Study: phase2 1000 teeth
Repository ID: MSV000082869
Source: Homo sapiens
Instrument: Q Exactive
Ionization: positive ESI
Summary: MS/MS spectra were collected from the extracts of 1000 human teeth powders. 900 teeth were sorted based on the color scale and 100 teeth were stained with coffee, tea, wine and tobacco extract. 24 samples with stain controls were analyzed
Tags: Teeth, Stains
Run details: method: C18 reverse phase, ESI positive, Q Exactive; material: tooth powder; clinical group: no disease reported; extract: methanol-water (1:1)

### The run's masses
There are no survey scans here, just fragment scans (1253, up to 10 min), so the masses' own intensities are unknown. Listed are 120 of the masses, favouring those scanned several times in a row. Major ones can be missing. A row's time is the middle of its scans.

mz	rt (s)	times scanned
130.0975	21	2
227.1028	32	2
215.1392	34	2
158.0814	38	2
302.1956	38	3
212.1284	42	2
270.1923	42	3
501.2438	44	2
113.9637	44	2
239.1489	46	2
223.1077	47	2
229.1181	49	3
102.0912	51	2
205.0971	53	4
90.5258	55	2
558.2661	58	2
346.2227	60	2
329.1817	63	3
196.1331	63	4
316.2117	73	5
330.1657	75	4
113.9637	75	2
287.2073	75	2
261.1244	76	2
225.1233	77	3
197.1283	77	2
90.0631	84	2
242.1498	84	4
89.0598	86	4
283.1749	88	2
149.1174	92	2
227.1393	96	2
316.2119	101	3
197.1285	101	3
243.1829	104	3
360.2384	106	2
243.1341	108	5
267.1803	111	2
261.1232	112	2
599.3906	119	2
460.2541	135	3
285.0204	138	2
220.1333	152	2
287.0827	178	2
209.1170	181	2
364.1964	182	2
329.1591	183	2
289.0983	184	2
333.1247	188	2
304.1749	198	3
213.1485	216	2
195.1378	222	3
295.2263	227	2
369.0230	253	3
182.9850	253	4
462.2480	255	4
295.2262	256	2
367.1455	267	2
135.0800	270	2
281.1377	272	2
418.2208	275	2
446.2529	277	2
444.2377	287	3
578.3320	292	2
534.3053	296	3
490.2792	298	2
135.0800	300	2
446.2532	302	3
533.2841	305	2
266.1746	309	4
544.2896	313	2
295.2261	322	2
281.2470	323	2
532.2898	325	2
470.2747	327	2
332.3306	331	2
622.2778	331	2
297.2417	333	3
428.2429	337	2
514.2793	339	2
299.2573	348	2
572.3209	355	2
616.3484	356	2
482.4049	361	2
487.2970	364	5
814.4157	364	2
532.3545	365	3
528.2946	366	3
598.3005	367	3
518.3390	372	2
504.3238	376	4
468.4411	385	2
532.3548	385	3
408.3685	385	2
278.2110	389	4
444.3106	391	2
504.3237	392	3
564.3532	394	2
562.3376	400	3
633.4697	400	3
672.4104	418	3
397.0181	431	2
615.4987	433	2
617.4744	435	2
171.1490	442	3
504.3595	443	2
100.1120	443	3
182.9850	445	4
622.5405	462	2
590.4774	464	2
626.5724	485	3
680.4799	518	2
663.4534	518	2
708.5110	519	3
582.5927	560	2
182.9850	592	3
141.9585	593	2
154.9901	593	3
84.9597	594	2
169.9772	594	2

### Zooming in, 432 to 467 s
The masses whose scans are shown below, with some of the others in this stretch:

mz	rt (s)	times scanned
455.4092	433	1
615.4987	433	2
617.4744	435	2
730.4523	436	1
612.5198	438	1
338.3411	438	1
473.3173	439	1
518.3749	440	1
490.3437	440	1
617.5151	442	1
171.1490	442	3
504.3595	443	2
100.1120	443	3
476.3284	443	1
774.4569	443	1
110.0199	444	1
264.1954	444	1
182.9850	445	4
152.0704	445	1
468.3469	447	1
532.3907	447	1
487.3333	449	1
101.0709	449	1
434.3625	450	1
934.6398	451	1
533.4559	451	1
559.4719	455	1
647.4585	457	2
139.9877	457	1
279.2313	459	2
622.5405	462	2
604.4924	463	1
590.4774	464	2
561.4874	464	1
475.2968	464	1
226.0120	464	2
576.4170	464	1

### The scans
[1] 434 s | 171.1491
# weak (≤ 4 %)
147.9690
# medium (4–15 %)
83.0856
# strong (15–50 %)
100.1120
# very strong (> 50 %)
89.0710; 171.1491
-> C9H19N2O+; most likely C9H18N2O as [M+H]+. No structure assigned.
Possible structures for C9H18N2O [M+H]+ (probability): 1-Cyclohexyl-3-ethylurea, CCNC(=O)NC1CCCCC1: 0.24 | 2-amino-N-cyclohexylpropanamide, CC(N)C(=O)NC1CCCCC1: 0.07 | none of these: 0.69
Fragment ions: m/z 83.0856 C6H11+ (loss of C3H8N2O) | m/z 89.0710 C3H9N2O+ (loss of C6H10) | m/z 100.1120 C6H14N+ (loss of C3H5NO) | m/z 171.1491 C9H19N2O+ precursor

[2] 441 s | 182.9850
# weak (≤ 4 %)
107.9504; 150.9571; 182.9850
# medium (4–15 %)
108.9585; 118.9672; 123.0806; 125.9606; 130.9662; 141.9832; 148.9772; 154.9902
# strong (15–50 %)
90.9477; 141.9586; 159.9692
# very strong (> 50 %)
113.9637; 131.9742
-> Likely inorganic or metal-containing ion.

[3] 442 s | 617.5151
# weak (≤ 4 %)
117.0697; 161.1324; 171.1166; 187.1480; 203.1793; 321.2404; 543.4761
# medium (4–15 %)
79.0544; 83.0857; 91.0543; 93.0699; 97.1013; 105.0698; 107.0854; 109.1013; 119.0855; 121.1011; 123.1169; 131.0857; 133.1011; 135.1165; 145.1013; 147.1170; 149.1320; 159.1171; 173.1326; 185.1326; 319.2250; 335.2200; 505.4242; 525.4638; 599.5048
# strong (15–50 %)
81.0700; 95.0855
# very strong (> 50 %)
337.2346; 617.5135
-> Tentative composition C39H69O5+.
Fragment ions: m/z 79.0544 C6H7+ | m/z 81.0700 C6H9+ | m/z 83.0857 C6H11+ | m/z 91.0543 C7H7+ | m/z 93.0699 C7H9+ | m/z 95.0855 C7H11+ | m/z 97.1013 C7H13+ | m/z 105.0698 C8H9+ | m/z 107.0854 C8H11+ | m/z 109.1013 C8H13+ | m/z 117.0697 C9H9+ | m/z 119.0855 C9H11+ | m/z 121.1011 C9H13+ | m/z 123.1169 C9H15+ | m/z 131.0857 C10H11+ | m/z 133.1011 C10H13+ | m/z 135.1165 C10H15+ | m/z 145.1013 C11H13+ | m/z 147.1170 C11H15+ | m/z 149.1320 C11H17+ | m/z 159.1171 C12H15+ | m/z 161.1324 C12H17+ | m/z 171.1166 C13H15+ | m/z 173.1326 C13H17+ | m/z 185.1326 C14H17+ | m/z 187.1480 C14H19+ | m/z 203.1793 C15H23+ | m/z 505.4242 C32H57O4+ | m/z 543.4761 C36H63O3+ (loss of C3H6O2) | m/z 599.5048 C39H67O4+ (loss of H2O) | m/z 617.5135 C39H69O5+ precursor

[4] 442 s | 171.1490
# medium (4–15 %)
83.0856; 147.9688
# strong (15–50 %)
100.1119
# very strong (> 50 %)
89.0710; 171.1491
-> C9H19N2O+; most likely C9H18N2O as [M+H]+. No structure assigned.
Possible structures for C9H18N2O [M+H]+ (probability): 1-Cyclohexyl-3-ethylurea, CCNC(=O)NC1CCCCC1: 0.24 | 2-amino-N-cyclohexylpropanamide, CC(N)C(=O)NC1CCCCC1: 0.07 | none of these: 0.69
Fragment ions: m/z 83.0856 C6H11+ (loss of C3H8N2O) | m/z 89.0710 C3H9N2O+ (loss of C6H10) | m/z 100.1119 C6H14N+ (loss of C3H5NO) | m/z 171.1491 C9H19N2O+ precursor

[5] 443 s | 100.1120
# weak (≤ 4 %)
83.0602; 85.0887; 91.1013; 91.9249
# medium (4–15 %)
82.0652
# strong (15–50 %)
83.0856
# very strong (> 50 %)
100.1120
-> Composition C6H14N+; not identified further.
Fragment ions: m/z 83.0856 C6H11+ (loss of NH3) | m/z 100.1120 C6H14N+ precursor

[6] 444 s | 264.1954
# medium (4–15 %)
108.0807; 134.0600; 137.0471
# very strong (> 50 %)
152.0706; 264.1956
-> C16H26NO2+; most likely C16H25NO2 as [M+H]+. No structure assigned.
Fragment ions: m/z 108.0807 C7H10N+ | m/z 134.0600 C8H8NO+ | m/z 137.0471 C7H7NO2+• | m/z 152.0706 C8H10NO2+ | m/z 264.1956 C16H26NO2+ precursor

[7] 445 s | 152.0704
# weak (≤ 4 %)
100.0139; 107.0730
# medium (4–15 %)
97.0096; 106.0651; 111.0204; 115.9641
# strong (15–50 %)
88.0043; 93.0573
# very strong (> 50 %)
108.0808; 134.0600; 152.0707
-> C8H10NO2+; most likely C8H9NO2 as [M+H]+. No structure assigned.
Possible structures for C8H9NO2 [M+H]+ (probability): 4-(Methylamino)benzoic acid, CNc1ccc(C(=O)O)cc1: 0.37 | 1-methyl-6-methylidenepyridine-3-carboxylic acid, C=C1C=CC(C(=O)O)=CN1C: 0.14 | none of these: 0.49
Fragment ions: m/z 93.0573 C6H7N+• | m/z 106.0651 C7H8N+ (loss of CH2O2) | m/z 108.0808 C7H10N+ (loss of CO2) | m/z 134.0600 C8H8NO+ (loss of H2O) | m/z 152.0707 C8H10NO2+ precursor

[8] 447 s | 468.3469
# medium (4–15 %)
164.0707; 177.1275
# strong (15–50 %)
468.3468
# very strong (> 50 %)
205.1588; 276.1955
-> Composition C30H46NO3+; not identified further.
Fragment ions: m/z 164.0707 C9H10NO2+ | m/z 177.1275 C12H17O+ | m/z 205.1588 C14H21O+ | m/z 276.1955 C17H26NO2+ | m/z 468.3468 C30H46NO3+ precursor

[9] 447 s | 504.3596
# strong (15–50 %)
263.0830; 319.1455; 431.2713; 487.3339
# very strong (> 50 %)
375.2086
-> Tentative composition C30H51NO3P+. Another ion of the same compound would help confirm this.
Fragment ions: m/z 263.0830 C14H16O3P+ | m/z 319.1455 C18H24O3P+ | m/z 375.2086 C22H32O3P+ | m/z 431.2713 C26H40O3P+ (loss of C4H11N) | m/z 487.3339 C30H48O3P+ (loss of NH3)

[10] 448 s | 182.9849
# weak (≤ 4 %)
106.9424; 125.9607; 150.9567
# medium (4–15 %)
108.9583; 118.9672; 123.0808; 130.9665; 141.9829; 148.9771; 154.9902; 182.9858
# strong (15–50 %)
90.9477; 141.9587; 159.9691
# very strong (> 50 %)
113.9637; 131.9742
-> Likely inorganic or metal-containing ion.

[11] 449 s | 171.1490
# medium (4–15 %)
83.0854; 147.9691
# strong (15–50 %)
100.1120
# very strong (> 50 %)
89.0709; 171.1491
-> C9H19N2O+; most likely C9H18N2O as [M+H]+. No structure assigned.
Possible structures for C9H18N2O [M+H]+ (probability): 1-Cyclohexyl-3-ethylurea, CCNC(=O)NC1CCCCC1: 0.24 | 2-amino-N-cyclohexylpropanamide, CC(N)C(=O)NC1CCCCC1: 0.07 | none of these: 0.69
Fragment ions: m/z 83.0854 C6H11+ (loss of C3H8N2O) | m/z 89.0709 C3H9N2O+ (loss of C6H10) | m/z 100.1120 C6H14N+ (loss of C3H5NO) | m/z 171.1491 C9H19N2O+ precursor

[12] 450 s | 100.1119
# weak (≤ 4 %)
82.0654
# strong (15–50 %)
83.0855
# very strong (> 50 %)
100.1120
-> Composition C6H14N+; not identified further.
Fragment ions: m/z 83.0855 C6H11+ (loss of NH3) | m/z 100.1120 C6H14N+ precursor

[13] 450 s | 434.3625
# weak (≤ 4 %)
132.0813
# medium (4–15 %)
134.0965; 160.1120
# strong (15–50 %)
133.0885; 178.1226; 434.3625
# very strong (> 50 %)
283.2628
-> C27H48NO3+; most likely C27H47NO3 as [M+H]+. No structure assigned.
Possible structures for C27H47NO3 [M+H]+ (probability): CCCCCCCCCCCCCCCC(=O)OCCN(CCO)c1ccc(C)cc1 (in silico): 0.21 | CCCCCCCCCCCCCCCC(=O)OCCN(CCO)c1cccc(C)c1 (in silico): 0.03 | none of these: 0.76
Fragment ions: m/z 134.0965 C9H12N+ | m/z 160.1120 C11H14N+ | m/z 178.1226 C11H16NO+ | m/z 283.2628 C18H35O2+ | m/z 434.3625 C27H48NO3+ precursor

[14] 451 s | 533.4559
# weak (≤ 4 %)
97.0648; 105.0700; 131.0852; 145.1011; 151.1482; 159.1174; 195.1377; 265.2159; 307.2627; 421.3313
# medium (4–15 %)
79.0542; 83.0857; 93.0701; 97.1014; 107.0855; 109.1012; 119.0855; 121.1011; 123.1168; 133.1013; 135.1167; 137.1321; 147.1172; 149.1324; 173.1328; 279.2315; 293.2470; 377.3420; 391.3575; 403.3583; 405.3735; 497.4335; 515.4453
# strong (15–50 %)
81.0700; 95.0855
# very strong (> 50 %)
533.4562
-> Tentative composition C34H61O4+.
Fragment ions: m/z 79.0542 C6H7+ | m/z 81.0700 C6H9+ | m/z 83.0857 C6H11+ | m/z 93.0701 C7H9+ | m/z 95.0855 C7H11+ | m/z 97.0648 C6H9O+ | m/z 97.1014 C7H13+ | m/z 105.0700 C8H9+ | m/z 107.0855 C8H11+ | m/z 109.1012 C8H13+ | m/z 119.0855 C9H11+ | m/z 121.1011 C9H13+ | m/z 123.1168 C9H15+ | m/z 131.0852 C10H11+ | m/z 133.1013 C10H13+ | m/z 135.1167 C10H15+ | m/z 137.1321 C10H17+ | m/z 145.1011 C11H13+ | m/z 147.1172 C11H15+ | m/z 149.1324 C11H17+ | m/z 151.1482 C11H19+ | m/z 159.1174 C12H15+ | m/z 173.1328 C13H17+ | m/z 195.1377 C12H19O2+ | m/z 265.2159 C17H29O2+ | m/z 279.2315 C18H31O2+ | m/z 293.2470 C19H33O2+ | m/z 307.2627 C20H35O2+ | m/z 377.3420 C25H45O2+ | m/z 391.3575 C26H47O2+ | m/z 403.3583 C27H47O2+ | m/z 405.3735 C27H49O2+ | m/z 421.3313 C26H45O4+ | m/z 497.4335 C34H57O2+ (loss of 2 H2O) | m/z 515.4453 C34H59O3+ (loss of H2O) | m/z 533.4562 C34H61O4+ precursor

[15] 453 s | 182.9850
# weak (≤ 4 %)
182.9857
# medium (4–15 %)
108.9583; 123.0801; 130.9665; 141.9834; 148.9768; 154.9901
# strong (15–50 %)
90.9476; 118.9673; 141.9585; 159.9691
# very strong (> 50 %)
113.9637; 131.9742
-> Likely inorganic or metal-containing ion.

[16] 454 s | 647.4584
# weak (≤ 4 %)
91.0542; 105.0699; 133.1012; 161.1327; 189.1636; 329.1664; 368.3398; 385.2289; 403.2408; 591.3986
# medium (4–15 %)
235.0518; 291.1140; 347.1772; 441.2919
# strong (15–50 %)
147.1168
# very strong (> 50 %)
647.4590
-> C42H64O3P+; most likely C42H63O3P as [M+H]+. No structure assigned.
Fragment ions: m/z 91.0542 C7H7+ | m/z 105.0699 C8H9+ | m/z 133.1012 C10H13+ | m/z 147.1168 C11H15+ | m/z 161.1327 C12H17+ | m/z 189.1636 C14H21+ | m/z 235.0518 C12H12O3P+ | m/z 291.1140 C16H20O3P+ | m/z 347.1772 C20H28O3P+ | m/z 403.2408 C24H36O3P+ | m/z 591.3986 C38H56O3P+ (loss of C4H8) | m/z 647.4590 C42H64O3P+ precursor

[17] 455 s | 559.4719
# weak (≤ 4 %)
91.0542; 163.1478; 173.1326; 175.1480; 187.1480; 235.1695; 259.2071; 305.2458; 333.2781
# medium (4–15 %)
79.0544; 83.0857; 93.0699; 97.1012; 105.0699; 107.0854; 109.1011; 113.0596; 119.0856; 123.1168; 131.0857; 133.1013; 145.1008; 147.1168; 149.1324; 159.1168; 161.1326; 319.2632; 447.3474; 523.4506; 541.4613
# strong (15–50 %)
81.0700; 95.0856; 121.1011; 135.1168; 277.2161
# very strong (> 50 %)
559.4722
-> Composition C36H63O4+; not identified further. Likely class: Fatty Acyls.
Fragment ions: m/z 79.0544 C6H7+ | m/z 81.0700 C6H9+ | m/z 83.0857 C6H11+ | m/z 91.0542 C7H7+ | m/z 93.0699 C7H9+ | m/z 95.0856 C7H11+ | m/z 97.1012 C7H13+ | m/z 105.0699 C8H9+ | m/z 107.0854 C8H11+ | m/z 109.1011 C8H13+ | m/z 113.0596 C6H9O2+ | m/z 119.0856 C9H11+ | m/z 121.1011 C9H13+ | m/z 123.1168 C9H15+ | m/z 131.0857 C10H11+ | m/z 133.1013 C10H13+ | m/z 135.1168 C10H15+ | m/z 145.1008 C11H13+ | m/z 147.1168 C11H15+ | m/z 149.1324 C11H17+ | m/z 159.1168 C12H15+ | m/z 161.1326 C12H17+ | m/z 163.1478 C12H19+ | m/z 173.1326 C13H17+ | m/z 175.1480 C13H19+ | m/z 187.1480 C14H19+ | m/z 235.1695 C15H23O2+ | m/z 277.2161 C18H29O2+ | m/z 319.2632 C21H35O2+ | m/z 333.2781 C22H37O2+ | m/z 447.3474 C28H47O4+ | m/z 523.4506 C36H59O2+ (loss of 2 H2O) | m/z 541.4613 C36H61O3+ (loss of H2O) | m/z 559.4722 C36H63O4+ precursor

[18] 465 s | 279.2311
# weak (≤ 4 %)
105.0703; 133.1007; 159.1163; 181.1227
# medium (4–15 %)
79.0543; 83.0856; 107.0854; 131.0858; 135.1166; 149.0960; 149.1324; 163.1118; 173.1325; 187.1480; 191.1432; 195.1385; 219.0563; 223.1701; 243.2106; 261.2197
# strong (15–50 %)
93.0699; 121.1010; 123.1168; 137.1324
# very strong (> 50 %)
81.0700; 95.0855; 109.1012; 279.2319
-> Level 3: C18H30O2 | [M+H]+ | FA 18:3 or isomer.
Fragment ions: m/z 79.0543 C6H7+ | m/z 81.0700 C6H9+ | m/z 83.0856 C6H11+ | m/z 93.0699 C7H9+ | m/z 95.0855 C7H11+ | m/z 105.0703 C8H9+ | m/z 107.0854 C8H11+ | m/z 109.1012 C8H13+ | m/z 121.1010 C9H13+ | m/z 123.1168 C9H15+ | m/z 131.0858 C10H11+ | m/z 133.1007 C10H13+ | m/z 135.1166 C10H15+ | m/z 137.1324 C10H17+ | m/z 149.0960 C10H13O+ | m/z 149.1324 C11H17+ | m/z 163.1118 C11H15O+ | m/z 181.1227 C11H17O2+ (loss of C7H14) | m/z 191.1432 C13H19O+ (loss of C5H12O) | m/z 195.1385 C12H19O2+ (loss of C6H12) | m/z 223.1701 C14H23O2+ (loss of C4H8) | m/z 243.2106 C18H27+ (loss of 2 H2O) | m/z 279.2319 C18H31O2+ precursor

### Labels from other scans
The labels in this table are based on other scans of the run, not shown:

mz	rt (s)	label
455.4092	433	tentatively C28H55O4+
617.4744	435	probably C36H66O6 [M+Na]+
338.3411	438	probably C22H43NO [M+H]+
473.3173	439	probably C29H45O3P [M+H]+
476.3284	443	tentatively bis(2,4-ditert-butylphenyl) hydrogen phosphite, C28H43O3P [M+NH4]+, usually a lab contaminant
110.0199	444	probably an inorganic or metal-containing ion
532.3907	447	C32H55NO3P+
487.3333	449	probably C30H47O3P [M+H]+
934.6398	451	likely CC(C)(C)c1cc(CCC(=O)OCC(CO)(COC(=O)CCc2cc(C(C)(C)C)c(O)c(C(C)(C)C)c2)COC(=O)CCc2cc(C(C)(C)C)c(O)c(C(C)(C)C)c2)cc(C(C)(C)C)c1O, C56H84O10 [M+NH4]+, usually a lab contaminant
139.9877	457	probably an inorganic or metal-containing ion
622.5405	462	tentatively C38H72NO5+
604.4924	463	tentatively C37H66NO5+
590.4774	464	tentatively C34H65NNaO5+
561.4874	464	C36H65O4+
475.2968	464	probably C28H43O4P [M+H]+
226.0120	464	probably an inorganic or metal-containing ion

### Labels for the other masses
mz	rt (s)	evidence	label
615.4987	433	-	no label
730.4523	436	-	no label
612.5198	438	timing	probably [M+NH4]+ of the molecule that gives 617.4744 (C36H66O6)
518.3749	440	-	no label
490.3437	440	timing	probably [M+NH4]+ of the molecule that gives 473.3173 (C29H45O3P)
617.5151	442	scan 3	tentatively C39H69O5+
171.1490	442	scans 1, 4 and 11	probably C9H18N2O [M+H]+
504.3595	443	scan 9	tentatively C30H51NO3P+
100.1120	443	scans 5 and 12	C6H14N+
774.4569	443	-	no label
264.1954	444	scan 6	probably C16H25NO2 [M+H]+
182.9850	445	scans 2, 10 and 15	probably an inorganic or metal-containing ion
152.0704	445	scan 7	probably C8H9NO2 [M+H]+
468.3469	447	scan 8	C30H46NO3+
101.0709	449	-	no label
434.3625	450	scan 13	probably C27H47NO3 [M+H]+
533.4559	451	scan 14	tentatively C34H61O4+
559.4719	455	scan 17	C36H63O4+
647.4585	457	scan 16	probably C42H63O3P [M+H]+
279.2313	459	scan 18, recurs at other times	tentatively FA 18:3 or an isomer, C18H30O2 [M+H]+ (perhaps background, or a peak's tail)
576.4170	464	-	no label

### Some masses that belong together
- At 435 s, 2 masses probably come from one molecule, C36H66O6: 617.4744 [M+Na]+ and 612.5198 [M+NH4]+.
- At 439 s, 2 masses probably come from one molecule, C29H45O3P: 473.3173 [M+H]+ and 490.3437 [M+NH4]+.